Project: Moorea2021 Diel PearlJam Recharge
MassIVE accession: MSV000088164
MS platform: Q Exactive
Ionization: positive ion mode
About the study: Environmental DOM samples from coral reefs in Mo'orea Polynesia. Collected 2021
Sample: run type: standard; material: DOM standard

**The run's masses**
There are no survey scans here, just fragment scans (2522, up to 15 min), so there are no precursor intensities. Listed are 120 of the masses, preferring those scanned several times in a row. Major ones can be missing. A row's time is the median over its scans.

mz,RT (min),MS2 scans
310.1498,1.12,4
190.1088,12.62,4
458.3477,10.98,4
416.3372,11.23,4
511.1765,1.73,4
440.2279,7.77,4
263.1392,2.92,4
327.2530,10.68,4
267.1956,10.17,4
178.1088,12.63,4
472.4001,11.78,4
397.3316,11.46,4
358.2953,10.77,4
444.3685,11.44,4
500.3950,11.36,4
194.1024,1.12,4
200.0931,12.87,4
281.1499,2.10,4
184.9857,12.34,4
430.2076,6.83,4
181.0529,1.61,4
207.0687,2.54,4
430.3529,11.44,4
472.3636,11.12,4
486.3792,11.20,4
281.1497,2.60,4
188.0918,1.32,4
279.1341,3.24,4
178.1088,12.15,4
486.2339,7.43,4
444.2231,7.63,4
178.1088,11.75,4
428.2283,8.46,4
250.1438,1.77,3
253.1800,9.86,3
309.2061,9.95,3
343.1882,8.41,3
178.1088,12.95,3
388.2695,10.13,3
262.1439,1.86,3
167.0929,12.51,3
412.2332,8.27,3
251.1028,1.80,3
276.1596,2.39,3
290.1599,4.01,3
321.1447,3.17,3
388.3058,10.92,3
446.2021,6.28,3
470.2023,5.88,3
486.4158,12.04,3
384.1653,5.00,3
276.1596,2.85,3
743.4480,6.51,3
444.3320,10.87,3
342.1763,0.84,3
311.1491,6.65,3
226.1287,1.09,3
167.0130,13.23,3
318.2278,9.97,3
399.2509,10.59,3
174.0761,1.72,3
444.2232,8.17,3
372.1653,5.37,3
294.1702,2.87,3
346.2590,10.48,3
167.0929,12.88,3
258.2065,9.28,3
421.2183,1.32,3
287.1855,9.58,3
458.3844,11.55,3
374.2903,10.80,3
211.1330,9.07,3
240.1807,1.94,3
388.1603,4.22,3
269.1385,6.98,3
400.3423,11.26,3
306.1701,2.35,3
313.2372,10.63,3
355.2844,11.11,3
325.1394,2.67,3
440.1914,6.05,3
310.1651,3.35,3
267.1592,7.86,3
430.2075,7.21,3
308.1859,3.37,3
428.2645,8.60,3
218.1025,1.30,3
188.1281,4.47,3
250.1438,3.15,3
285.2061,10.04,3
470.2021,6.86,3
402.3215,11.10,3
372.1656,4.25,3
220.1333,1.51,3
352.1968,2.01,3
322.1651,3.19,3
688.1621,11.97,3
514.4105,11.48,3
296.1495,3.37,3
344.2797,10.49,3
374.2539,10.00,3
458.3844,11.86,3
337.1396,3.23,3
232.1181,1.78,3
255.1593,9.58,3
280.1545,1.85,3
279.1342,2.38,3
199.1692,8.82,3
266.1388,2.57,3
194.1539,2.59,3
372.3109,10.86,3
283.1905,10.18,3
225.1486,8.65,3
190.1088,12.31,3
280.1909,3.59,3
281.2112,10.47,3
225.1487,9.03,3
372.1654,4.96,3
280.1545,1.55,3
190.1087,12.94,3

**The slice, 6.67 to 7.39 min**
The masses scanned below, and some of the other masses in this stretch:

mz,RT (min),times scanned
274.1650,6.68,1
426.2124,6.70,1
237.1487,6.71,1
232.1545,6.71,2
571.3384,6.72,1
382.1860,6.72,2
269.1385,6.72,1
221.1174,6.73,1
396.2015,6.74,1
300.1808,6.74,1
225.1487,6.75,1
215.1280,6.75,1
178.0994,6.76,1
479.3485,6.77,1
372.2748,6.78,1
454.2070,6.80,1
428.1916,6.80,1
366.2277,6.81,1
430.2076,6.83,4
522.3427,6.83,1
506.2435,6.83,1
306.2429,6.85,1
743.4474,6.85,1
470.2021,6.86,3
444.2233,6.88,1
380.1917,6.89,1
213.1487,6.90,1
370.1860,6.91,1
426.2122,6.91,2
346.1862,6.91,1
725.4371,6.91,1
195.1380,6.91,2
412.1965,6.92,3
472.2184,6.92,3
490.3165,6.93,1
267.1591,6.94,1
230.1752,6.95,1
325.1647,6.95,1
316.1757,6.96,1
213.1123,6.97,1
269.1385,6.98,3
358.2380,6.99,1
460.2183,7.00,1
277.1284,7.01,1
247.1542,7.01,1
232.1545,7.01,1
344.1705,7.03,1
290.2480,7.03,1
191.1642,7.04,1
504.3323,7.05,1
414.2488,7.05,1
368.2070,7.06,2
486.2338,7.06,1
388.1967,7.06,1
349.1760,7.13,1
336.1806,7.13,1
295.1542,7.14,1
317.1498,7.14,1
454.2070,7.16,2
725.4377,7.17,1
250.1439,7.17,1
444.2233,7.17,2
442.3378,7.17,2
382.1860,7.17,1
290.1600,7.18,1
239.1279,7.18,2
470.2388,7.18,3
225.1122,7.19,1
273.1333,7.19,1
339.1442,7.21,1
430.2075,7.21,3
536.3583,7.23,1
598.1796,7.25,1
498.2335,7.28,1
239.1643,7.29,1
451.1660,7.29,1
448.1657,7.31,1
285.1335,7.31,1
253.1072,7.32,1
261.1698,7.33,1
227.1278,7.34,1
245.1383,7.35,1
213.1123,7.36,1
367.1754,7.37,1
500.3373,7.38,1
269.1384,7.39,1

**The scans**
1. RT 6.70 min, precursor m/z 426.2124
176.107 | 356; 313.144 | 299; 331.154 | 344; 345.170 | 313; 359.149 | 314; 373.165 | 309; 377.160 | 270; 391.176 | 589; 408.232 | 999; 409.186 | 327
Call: Ion formula C21H32NO8+; adduct and structure open. (p = 1.00).
Peak formulas, by exact mass:
- 409.186: C21H29O8+
- 391.176: C21H27O7+
- 377.160: C20H25O7+
- 373.165: C21H25O6+
- 359.149: C20H23O6+
- 345.170: C20H25O5+
- 331.154: C19H23O5+
- 313.144: C19H21O4+
- 176.107: C11H14NO+

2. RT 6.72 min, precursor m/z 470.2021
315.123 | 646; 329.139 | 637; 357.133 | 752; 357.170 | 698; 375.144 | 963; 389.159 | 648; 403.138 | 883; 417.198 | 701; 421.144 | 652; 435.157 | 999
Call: Likely formula C22H28O10 ([M+NH4]+, ion C22H32NO10+). (p = 0.94).
Peak formulas, by exact mass:
- 403.138: C21H23O8+
- 389.159: C21H25O7+
- 375.144: C20H23O7+
- 357.170: C21H25O5+
- 357.133: C20H21O6+
- 329.139: C19H21O5+

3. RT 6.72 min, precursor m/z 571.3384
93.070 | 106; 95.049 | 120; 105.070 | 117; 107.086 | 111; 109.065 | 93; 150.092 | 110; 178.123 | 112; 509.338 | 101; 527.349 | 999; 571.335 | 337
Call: Likely formula C32H46N2O7 ([M+H]+, ion C32H47N2O7+). This scan alone may not settle the call. (p = 0.84).
Peak formulas, by exact mass:
- 571.335: precursor
- 527.349: C31H47N2O5+
- 509.338: C31H45N2O4+
- 178.123: C11H16NO+
- 150.092: C9H12NO+
- 109.065: C7H9O+
- 107.086: C8H11+
- 105.070: C8H9+
- 95.049: C6H7O+
- 93.070: C7H9+

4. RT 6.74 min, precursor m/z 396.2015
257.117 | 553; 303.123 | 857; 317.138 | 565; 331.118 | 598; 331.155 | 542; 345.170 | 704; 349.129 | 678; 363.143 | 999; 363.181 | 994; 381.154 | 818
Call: Likely formula C20H26O7 ([M+NH4]+, ion C20H30NO7+). (p = 0.83).
Peak formulas, by exact mass:
- 331.155: C19H23O5+
- 317.138: C18H21O5+
- 303.123: C17H19O5+

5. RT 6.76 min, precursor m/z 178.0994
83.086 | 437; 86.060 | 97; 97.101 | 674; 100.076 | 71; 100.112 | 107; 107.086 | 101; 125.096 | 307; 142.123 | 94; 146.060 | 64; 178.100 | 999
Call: [M+H]+ of C8H16ClNO; best candidate, uncertain: 8-chlorooctanamide, NC(=O)CCCCCCCCl. (p = 0.64). Class: Fatty Acyls.
Peak formulas, by exact mass:
- 178.100: precursor
- 142.123: C8H16NO+
- 100.112: C6H14N+
- 100.076: C5H10NO+
- 97.101: C7H13+
- 86.060: C4H8NO+
- 83.086: C6H11+
Ranked candidates for C8H16ClNO [M+H]+:
- 8-chlorooctanamide, NC(=O)CCCCCCCCl (64%)
- not listed (36%)

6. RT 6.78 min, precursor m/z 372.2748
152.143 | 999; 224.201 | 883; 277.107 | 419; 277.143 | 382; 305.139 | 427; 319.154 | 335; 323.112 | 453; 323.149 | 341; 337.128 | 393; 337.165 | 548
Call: Likely formula C20H37NO5 ([M+H]+, ion C20H38NO5+). Much of the strong signal is not assigned to this ion.

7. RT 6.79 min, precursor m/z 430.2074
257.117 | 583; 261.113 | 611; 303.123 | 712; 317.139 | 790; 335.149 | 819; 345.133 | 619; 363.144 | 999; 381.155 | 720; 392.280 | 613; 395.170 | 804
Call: Ion formula C20H32NO9+; adduct and structure open. (p = 1.00).
Peak formulas, by exact mass:
- 395.170: C20H27O8+
- 381.155: C19H25O8+
- 363.144: C19H23O7+
- 345.133: C19H21O6+
- 335.149: C18H23O6+
- 317.139: C18H21O5+
- 303.123: C17H19O5+

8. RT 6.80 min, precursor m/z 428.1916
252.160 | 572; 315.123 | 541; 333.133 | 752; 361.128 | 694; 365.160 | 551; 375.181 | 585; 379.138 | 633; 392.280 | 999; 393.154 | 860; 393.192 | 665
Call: Ion formula C20H30NO9+; adduct and structure open. (p = 0.95).
Peak formulas, by exact mass:
- 393.154: C20H25O8+
- 379.138: C19H23O8+
- 365.160: C19H25O7+
- 361.128: C19H21O7+
- 333.133: C18H21O6+
- 315.123: C18H19O5+
- 252.160: C14H22NO3+

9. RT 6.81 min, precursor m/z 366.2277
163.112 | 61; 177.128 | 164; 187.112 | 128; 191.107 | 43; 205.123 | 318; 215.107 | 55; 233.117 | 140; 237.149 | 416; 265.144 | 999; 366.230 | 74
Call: Likely formula C20H28O5 ([M+NH4]+, ion C20H32NO5+). (p = 0.87).
Peak formulas, by exact mass:
- 366.230: precursor
- 265.144: C15H21O4+
- 237.149: C14H21O3+
- 233.117: C14H17O3+
- 205.123: C13H17O2+
- 191.107: C12H15O2+
- 187.112: C13H15O+
- 177.128: C12H17O+
- 163.112: C11H15O+

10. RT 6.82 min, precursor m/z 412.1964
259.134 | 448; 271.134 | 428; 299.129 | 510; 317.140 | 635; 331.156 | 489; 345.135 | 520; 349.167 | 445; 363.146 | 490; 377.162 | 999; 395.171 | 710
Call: Likely formula C20H26O8 ([M+NH4]+, ion C20H30NO8+).

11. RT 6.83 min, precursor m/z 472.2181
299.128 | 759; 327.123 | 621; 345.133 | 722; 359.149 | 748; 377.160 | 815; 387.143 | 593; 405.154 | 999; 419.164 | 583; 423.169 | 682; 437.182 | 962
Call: Likely formula C22H30O10 ([M+NH4]+, ion C22H34NO10+). (p = 0.92).
Peak formulas, by exact mass:
- 437.182: C22H29O9+
- 405.154: C21H25O8+
- 377.160: C20H25O7+
- 359.149: C20H23O6+
- 345.133: C19H21O6+
- 327.123: C19H19O5+

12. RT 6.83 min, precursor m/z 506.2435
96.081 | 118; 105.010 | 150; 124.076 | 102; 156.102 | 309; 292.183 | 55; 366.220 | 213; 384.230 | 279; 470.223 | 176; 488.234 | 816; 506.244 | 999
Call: Mass differences fit H2O to 488.234, 2 H2O to 470.223. Low-mass fragments fit 156.102 C8H14NO2+, 124.076 C7H10NO+, 96.081 C6H10N+. No formula scored well. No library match.

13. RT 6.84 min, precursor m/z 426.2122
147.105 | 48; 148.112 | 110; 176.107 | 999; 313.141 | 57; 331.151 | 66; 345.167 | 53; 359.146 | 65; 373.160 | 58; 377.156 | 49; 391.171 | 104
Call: Ion formula C21H32NO8+; adduct and structure open. This scan alone may not settle the call. (p = 0.93).
Peak formulas, by exact mass:
- 176.107: C11H14NO+

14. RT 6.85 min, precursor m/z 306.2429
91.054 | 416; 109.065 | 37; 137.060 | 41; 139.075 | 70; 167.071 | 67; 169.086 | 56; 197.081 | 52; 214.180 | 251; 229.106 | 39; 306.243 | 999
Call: Ion formula C19H32NO2+; adduct and structure open. (p = 0.95).
Peak formulas, by exact mass:
- 306.243: precursor
- 214.180: C12H24NO2+
- 139.075: C8H11O2+
- 137.060: C8H9O2+
- 109.065: C7H9O+
- 91.054: C7H7+

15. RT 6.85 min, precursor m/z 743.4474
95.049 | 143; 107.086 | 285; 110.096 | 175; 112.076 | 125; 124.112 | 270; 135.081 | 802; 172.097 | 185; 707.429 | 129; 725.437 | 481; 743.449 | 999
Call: Best ion formula, uncertain: C41H63N2O10+. (p = 0.67).
Peak formulas, by exact mass:
- 743.449: precursor
- 725.437: C41H61N2O9+
- 707.429: C41H59N2O8+
- 172.097: C8H14NO3+
- 135.081: C9H11O+
- 124.112: C8H14N+
- 112.076: C6H10NO+
- 110.096: C7H12N+
- 107.086: C8H11+
- 95.049: C6H7O+

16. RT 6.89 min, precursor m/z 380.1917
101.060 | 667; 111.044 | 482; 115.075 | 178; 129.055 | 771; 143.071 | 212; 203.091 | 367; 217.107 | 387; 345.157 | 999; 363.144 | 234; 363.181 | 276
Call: Likely formula C16H26O9 ([M+NH4]+, ion C16H30NO9+). (p = 0.97). Class: Glycerolipids.
Peak formulas, by exact mass:
- 217.107: C10H17O5+
- 203.091: C9H15O5+
- 143.071: C7H11O3+
- 129.055: C6H9O3+
- 115.075: C6H11O2+
- 111.044: C6H7O2+
- 101.060: C5H9O2+

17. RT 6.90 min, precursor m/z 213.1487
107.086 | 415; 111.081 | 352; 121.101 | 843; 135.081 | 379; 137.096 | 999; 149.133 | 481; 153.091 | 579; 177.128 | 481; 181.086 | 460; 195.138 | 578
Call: Level 3: related to the [M+H]+ ion of 5-Dodecanolide, CCCCCCCC1CCCC(=O)O1, with +O -H2 (+13.9793 Da). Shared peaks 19, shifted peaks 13. Formula C12H20O3, [M+H]+. Treat the relationship as a lead only.
Peak formulas, by exact mass:
- 195.138: C12H19O2+
- 177.128: C12H17O+
- 153.091: C9H13O2+
- 137.096: C9H13O+
- 135.081: C9H11O+
- 121.101: C9H13+
- 111.081: C7H11O+
- 107.086: C8H11+

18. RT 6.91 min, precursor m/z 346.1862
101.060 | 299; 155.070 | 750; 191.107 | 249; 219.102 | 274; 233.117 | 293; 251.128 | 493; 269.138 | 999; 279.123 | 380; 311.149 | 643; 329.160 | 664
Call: Ion formula C16H28NO7+; adduct and structure open. (p = 1.00).
Peak formulas, by exact mass:
- 329.160: C16H25O7+
- 311.149: C16H23O6+
- 279.123: C15H19O5+
- 269.138: C14H21O5+
- 251.128: C14H19O4+
- 233.117: C14H17O3+
- 219.102: C13H15O3+
- 155.070: C8H11O3+
- 101.060: C5H9O2+

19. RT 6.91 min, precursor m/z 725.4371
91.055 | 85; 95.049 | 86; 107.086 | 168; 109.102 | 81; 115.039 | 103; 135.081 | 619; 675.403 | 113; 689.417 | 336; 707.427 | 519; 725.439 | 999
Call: Mass differences fit H2O to 707.427, 2 H2O to 689.417. Candidate ion formulas, none certain: C41H61N2O9+ 0.62. Top candidate: [M+H]+ of C41H60N2O9. Under C41H61N2O9+: assigned product ions: 707.427 C41H59N2O8+, 689.417 C41H57N2O7+, 675.403 C40H55N2O7+, 135.081 C9H11O+, 115.039 C5H7O3+, 109.102 C8H13+, 107.086 C8H11+, 95.049 C6H7O+, 91.055 C7H7+. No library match.

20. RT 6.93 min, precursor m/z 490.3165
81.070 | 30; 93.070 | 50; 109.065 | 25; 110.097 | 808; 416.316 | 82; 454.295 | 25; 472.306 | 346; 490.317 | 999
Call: Ion formula C28H44NO6+; adduct and structure open. (p = 1.00).
Peak formulas, by exact mass:
- 490.317: precursor
- 472.306: C28H42NO5+
- 416.316: C26H42NO3+
- 110.097: C7H12N+
- 93.070: C7H9+

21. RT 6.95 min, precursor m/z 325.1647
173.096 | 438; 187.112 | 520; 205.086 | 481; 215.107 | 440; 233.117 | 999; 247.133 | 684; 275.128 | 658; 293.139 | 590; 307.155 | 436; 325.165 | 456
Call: Likely formula C17H24O6 ([M+H]+, ion C17H25O6+). (p = 0.76).
Peak formulas, by exact mass:
- 325.165: precursor
- 307.155: C17H23O5+
- 293.139: C16H21O5+
- 275.128: C16H19O4+
- 247.133: C15H19O3+
- 233.117: C14H17O3+
- 215.107: C14H15O2+
- 205.086: C12H13O3+
- 187.112: C13H15O+
- 173.096: C12H13O+

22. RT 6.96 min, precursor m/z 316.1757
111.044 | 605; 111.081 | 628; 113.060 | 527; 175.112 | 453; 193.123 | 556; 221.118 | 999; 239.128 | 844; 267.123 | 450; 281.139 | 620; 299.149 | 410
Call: Likely formula C15H22O6 ([M+NH4]+, ion C15H26NO6+). (p = 0.98).
Peak formulas, by exact mass:
- 299.149: C15H23O6+
- 281.139: C15H21O5+
- 267.123: C14H19O5+
- 239.128: C13H19O4+
- 221.118: C13H17O3+
- 193.123: C12H17O2+
- 175.112: C12H15O+
- 113.060: C6H9O2+
- 111.081: C7H11O+
- 111.044: C6H7O2+

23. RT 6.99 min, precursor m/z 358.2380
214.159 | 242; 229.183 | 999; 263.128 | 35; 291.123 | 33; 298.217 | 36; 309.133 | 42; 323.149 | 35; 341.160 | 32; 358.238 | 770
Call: Candidate ion formulas, none certain: C22H32NO3+ 0.61. Top candidate: [M+H]+ of C22H31NO3. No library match.

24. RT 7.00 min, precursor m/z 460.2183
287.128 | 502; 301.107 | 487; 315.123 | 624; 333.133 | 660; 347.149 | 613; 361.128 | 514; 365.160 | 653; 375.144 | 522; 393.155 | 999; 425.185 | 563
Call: Likely formula C21H30O10 ([M+NH4]+, ion C21H34NO10+). (p = 0.88).
Peak formulas, by exact mass:
- 393.155: C20H25O8+
- 375.144: C20H23O7+
- 365.160: C19H25O7+
- 361.128: C19H21O7+
- 347.149: C19H23O6+
- 333.133: C18H21O6+
- 315.123: C18H19O5+

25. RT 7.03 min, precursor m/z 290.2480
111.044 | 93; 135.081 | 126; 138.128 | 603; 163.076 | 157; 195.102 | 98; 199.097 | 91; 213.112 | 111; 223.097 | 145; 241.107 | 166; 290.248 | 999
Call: Best ion formula, uncertain: C19H32NO+. This scan alone may not settle the call.

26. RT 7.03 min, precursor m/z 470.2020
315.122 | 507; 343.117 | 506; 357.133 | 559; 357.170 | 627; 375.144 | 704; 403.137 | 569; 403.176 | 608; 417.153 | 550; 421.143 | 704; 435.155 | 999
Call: Ion formula C22H32NO10+; adduct and structure open. (p = 0.99).
Peak formulas, by exact mass:
- 375.144: C20H23O7+
- 357.170: C21H25O5+
- 343.117: C19H19O6+

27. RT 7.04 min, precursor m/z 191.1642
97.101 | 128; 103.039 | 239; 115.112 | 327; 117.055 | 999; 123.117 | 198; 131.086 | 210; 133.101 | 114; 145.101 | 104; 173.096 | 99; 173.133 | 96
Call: Best ion formula, uncertain: C10H23O3+. Much of the strong signal is not assigned to this ion.

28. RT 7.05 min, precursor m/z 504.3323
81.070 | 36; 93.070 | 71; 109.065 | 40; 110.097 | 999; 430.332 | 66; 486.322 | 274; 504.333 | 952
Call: Ion formula C29H46NO6+; adduct and structure open. (p = 1.00).
Peak formulas, by exact mass:
- 504.333: precursor
- 486.322: C29H44NO5+
- 430.332: C27H44NO3+
- 110.097: C7H12N+
- 93.070: C7H9+

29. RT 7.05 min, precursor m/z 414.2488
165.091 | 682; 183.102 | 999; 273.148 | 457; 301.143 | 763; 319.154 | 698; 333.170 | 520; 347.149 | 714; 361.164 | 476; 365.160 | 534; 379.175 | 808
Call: Ion formula C21H36NO7+; adduct and structure open. (p = 0.95).
Peak formulas, by exact mass:
- 333.170: C19H25O5+
- 319.154: C18H23O5+
- 301.143: C18H21O4+
- 183.102: C10H15O3+
- 165.091: C10H13O2+

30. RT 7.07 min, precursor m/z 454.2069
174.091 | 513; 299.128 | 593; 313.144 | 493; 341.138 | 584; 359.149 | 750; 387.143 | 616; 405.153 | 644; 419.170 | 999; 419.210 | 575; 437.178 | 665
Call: Ion formula C22H32NO9+; adduct and structure open. (p = 1.00).
Peak formulas, by exact mass:
- 419.170: C22H27O8+
- 359.149: C20H23O6+
- 341.138: C20H21O5+
- 313.144: C19H21O4+
- 174.091: C11H12NO+

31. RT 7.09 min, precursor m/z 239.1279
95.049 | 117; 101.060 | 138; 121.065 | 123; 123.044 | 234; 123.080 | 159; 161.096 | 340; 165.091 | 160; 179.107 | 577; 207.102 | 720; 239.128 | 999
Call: Level 3: related to the [M+H]+ ion of Methyl jasmonate, CCC=CCC1C(=O)CCC1CC(=O)OC, with +O -H2 (+13.9793 Da). (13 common, 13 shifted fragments) So [M+H]+ of C13H18O4. The formula is firmer than the structure.
Peak formulas, by exact mass:
- 239.128: precursor
- 207.102: C12H15O3+
- 179.107: C11H15O2+
- 165.091: C10H13O2+
- 161.096: C11H13O+
- 123.080: C8H11O+
- 123.044: C7H7O2+
- 121.065: C8H9O+
- 95.049: C6H7O+

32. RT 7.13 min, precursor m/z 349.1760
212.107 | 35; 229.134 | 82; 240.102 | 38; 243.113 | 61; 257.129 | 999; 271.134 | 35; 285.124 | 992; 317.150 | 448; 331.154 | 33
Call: Likely formula C18H24N2O5 ([M+H]+, ion C18H25N2O5+). (p = 0.90).
Peak formulas, by exact mass:
- 317.150: C17H21N2O4+
- 285.124: C16H17N2O3+
- 257.129: C15H17N2O2+
- 243.113: C14H15N2O2+
- 229.134: C14H17N2O+

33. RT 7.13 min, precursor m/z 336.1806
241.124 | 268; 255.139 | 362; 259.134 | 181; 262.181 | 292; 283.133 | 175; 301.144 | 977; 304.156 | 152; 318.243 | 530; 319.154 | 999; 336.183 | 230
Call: Ion formula C18H26NO5+; adduct and structure open. (p = 1.00).
Peak formulas, by exact mass:
- 336.183: precursor
- 319.154: C18H23O5+
- 304.156: C17H22NO4+
- 301.144: C18H21O4+
- 283.133: C18H19O3+
- 262.181: C16H24NO2+
- 259.134: C16H19O3+
- 241.124: C16H17O2+

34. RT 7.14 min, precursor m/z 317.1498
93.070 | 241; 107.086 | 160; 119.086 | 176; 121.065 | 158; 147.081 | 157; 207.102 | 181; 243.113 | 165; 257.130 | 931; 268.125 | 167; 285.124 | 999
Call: Best ion formula, uncertain: C17H21N2O4+. (p = 0.57).
Peak formulas, by exact mass:
- 285.124: C16H17N2O3+
- 243.113: C14H15N2O2+
- 207.102: C12H15O3+
- 147.081: C10H11O+
- 121.065: C8H9O+
- 119.086: C9H11+
- 107.086: C8H11+
- 93.070: C7H9+

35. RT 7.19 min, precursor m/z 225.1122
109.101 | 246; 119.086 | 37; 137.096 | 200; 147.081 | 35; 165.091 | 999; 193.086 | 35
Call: Ion formula C12H17O4+; adduct and structure open. (p = 1.00).
Peak formulas, by exact mass:
- 165.091: C10H13O2+
- 137.096: C9H13O+
- 109.101: C8H13+

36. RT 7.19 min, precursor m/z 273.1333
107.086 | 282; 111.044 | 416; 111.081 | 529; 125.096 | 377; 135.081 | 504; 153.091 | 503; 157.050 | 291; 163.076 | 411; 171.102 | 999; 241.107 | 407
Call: Likely formula C13H20O6 ([M+H]+, ion C13H21O6+). (p = 0.93).
Peak formulas, by exact mass:
- 241.107: C12H17O5+
- 171.102: C9H15O3+
- 163.076: C10H11O2+
- 157.050: C7H9O4+
- 153.091: C9H13O2+
- 135.081: C9H11O+
- 125.096: C8H13O+
- 111.081: C7H11O+
- 111.044: C6H7O2+
- 107.086: C8H11+

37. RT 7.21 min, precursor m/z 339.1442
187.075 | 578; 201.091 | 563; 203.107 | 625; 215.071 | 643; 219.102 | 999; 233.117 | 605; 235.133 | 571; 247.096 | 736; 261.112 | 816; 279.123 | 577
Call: Ion formula C17H23O7+; adduct and structure open. (p = 1.00).
Peak formulas, by exact mass:
- 279.123: C15H19O5+
- 261.112: C15H17O4+
- 247.096: C14H15O4+
- 235.133: C14H19O3+
- 233.117: C14H17O3+
- 219.102: C13H15O3+
- 203.107: C13H15O2+
- 201.091: C13H13O2+
- 187.075: C12H11O2+

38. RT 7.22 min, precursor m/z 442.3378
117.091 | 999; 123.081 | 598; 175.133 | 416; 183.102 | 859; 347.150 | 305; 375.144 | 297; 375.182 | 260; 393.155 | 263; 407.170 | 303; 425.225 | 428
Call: Likely PPG (7), CC(O)COC(C)COC(C)COC(C)COC(C)COC(C)COC(C)CO or a close isomer (C21H44O8, [M+NH4]+). Much of the strong signal is not assigned to this ion.

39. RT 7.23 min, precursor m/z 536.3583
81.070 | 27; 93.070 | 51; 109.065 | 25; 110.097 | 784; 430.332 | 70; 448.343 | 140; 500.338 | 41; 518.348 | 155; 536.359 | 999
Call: Ion formula C30H50NO7+; adduct and structure open. (p = 0.99).
Peak formulas, by exact mass:
- 536.359: precursor
- 518.348: C30H48NO6+
- 500.338: C30H46NO5+
- 448.343: C27H46NO4+
- 430.332: C27H44NO3+
- 110.097: C7H12N+
- 93.070: C7H9+

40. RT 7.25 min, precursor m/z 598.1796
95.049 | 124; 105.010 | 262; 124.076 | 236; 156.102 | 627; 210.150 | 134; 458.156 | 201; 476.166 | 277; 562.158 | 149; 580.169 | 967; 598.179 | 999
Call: Mass differences fit H2O to 580.169, 2 H2O to 562.158. Low-mass fragments fit 156.102 C8H14NO2+, 124.076 C7H10NO+, 95.049 C6H7O+. Candidate ion formulas, none certain: C23H39Cl2NNaO11+ 0.12. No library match.

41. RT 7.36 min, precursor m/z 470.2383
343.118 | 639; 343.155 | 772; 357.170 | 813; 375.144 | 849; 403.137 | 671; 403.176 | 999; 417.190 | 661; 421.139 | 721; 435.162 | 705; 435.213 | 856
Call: Likely formula C23H32O9 ([M+NH4]+, ion C23H36NO9+).

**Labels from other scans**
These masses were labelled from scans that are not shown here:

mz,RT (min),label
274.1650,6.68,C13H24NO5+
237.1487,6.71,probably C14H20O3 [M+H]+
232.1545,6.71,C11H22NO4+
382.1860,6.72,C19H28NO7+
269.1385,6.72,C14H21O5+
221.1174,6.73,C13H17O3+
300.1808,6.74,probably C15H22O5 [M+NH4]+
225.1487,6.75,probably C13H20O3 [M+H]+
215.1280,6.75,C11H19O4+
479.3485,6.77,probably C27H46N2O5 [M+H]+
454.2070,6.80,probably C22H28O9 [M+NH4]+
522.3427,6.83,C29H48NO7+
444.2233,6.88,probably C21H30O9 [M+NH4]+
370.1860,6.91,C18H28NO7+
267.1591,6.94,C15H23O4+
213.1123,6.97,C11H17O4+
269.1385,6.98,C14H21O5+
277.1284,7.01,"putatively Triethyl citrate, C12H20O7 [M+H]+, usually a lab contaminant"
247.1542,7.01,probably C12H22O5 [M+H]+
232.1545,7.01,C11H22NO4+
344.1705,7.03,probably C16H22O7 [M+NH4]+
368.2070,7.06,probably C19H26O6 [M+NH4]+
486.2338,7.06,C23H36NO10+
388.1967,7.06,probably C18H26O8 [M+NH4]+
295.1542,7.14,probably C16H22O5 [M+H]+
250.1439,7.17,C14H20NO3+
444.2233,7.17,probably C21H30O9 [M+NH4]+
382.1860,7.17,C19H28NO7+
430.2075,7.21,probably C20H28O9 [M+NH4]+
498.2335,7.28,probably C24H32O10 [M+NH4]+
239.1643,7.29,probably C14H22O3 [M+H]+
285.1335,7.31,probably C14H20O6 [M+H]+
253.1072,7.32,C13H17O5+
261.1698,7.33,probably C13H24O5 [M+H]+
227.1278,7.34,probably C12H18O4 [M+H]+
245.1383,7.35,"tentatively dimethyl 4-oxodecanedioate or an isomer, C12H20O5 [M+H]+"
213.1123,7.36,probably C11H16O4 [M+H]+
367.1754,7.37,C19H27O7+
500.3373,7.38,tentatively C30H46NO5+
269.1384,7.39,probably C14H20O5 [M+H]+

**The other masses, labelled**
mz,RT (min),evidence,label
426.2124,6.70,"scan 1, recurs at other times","C21H32NO8+ (perhaps background, or a peak's tail)"
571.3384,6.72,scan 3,probably C32H46N2O7 [M+H]+
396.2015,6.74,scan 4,probably C20H26O7 [M+NH4]+
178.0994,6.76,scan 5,"tentatively 8-chlorooctanamide, C8H16ClNO [M+H]+"
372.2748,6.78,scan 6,probably C20H37NO5 [M+H]+ (the spectrum may be mixed)
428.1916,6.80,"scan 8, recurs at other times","C20H30NO9+ (perhaps background, or a peak's tail)"
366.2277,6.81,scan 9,probably C20H28O5 [M+NH4]+
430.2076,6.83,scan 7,C20H32NO9+
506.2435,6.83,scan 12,no label
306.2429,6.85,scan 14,C19H32NO2+
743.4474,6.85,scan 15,tentatively C41H63N2O10+
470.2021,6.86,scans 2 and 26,probably C22H28O10 [M+NH4]+
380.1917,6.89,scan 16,probably C16H26O9 [M+NH4]+
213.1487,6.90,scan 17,probably C12H20O3 [M+H]+
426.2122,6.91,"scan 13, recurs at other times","probably C21H32NO8+ (perhaps background, or a peak's tail)"
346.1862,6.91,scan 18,C16H28NO7+
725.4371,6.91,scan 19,no label
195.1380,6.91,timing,probably [M+H-H2O]+ of the molecule that gives 213.1487 (C12H20O3)
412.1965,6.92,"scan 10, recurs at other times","probably C20H26O8 [M+NH4]+ (perhaps background, or a peak's tail)"
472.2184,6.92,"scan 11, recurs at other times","probably C22H30O10 [M+NH4]+ (perhaps background, or a peak's tail)"
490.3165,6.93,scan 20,C28H44NO6+
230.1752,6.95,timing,probably [M+NH4]+ of the molecule that gives 213.1487 (C12H20O3)
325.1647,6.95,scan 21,probably C17H24O6 [M+H]+
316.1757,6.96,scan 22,probably C15H22O6 [M+NH4]+
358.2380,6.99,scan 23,no label
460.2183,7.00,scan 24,probably C21H30O10 [M+NH4]+
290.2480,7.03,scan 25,tentatively C19H32NO+
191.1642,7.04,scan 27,tentatively C10H23O3+ (the spectrum may be mixed)
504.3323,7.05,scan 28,C29H46NO6+
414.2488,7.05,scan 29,C21H36NO7+
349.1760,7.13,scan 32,probably C18H24N2O5 [M+H]+
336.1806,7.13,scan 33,C18H26NO5+
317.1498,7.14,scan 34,tentatively C17H21N2O4+
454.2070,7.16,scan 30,C22H32NO9+
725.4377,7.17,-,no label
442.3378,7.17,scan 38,"likely PPG (7) or an isomer, C21H44O8 [M+NH4]+ (the spectrum may be mixed), usually a lab contaminant"
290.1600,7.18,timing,probably [M+NH4]+ of the molecule that gives 273.1333 (C13H20O6)
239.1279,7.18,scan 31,probably C13H18O4 [M+H]+
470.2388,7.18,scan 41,probably C23H32O9 [M+NH4]+
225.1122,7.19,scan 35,C12H17O4+
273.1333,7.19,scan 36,probably C13H20O6 [M+H]+
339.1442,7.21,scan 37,C17H23O7+
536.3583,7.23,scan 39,C30H50NO7+
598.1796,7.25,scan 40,no label
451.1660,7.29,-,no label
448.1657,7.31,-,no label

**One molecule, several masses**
- At 6.90 min, 3 masses probably come from one molecule, C12H20O3: 213.1487 [M+H]+, 230.1752 [M+NH4]+ and 195.1380 [M+H-H2O]+.
- At 7.19 min, 2 masses probably come from one molecule, C13H20O6: 273.1333 [M+H]+ and 290.1600 [M+NH4]+.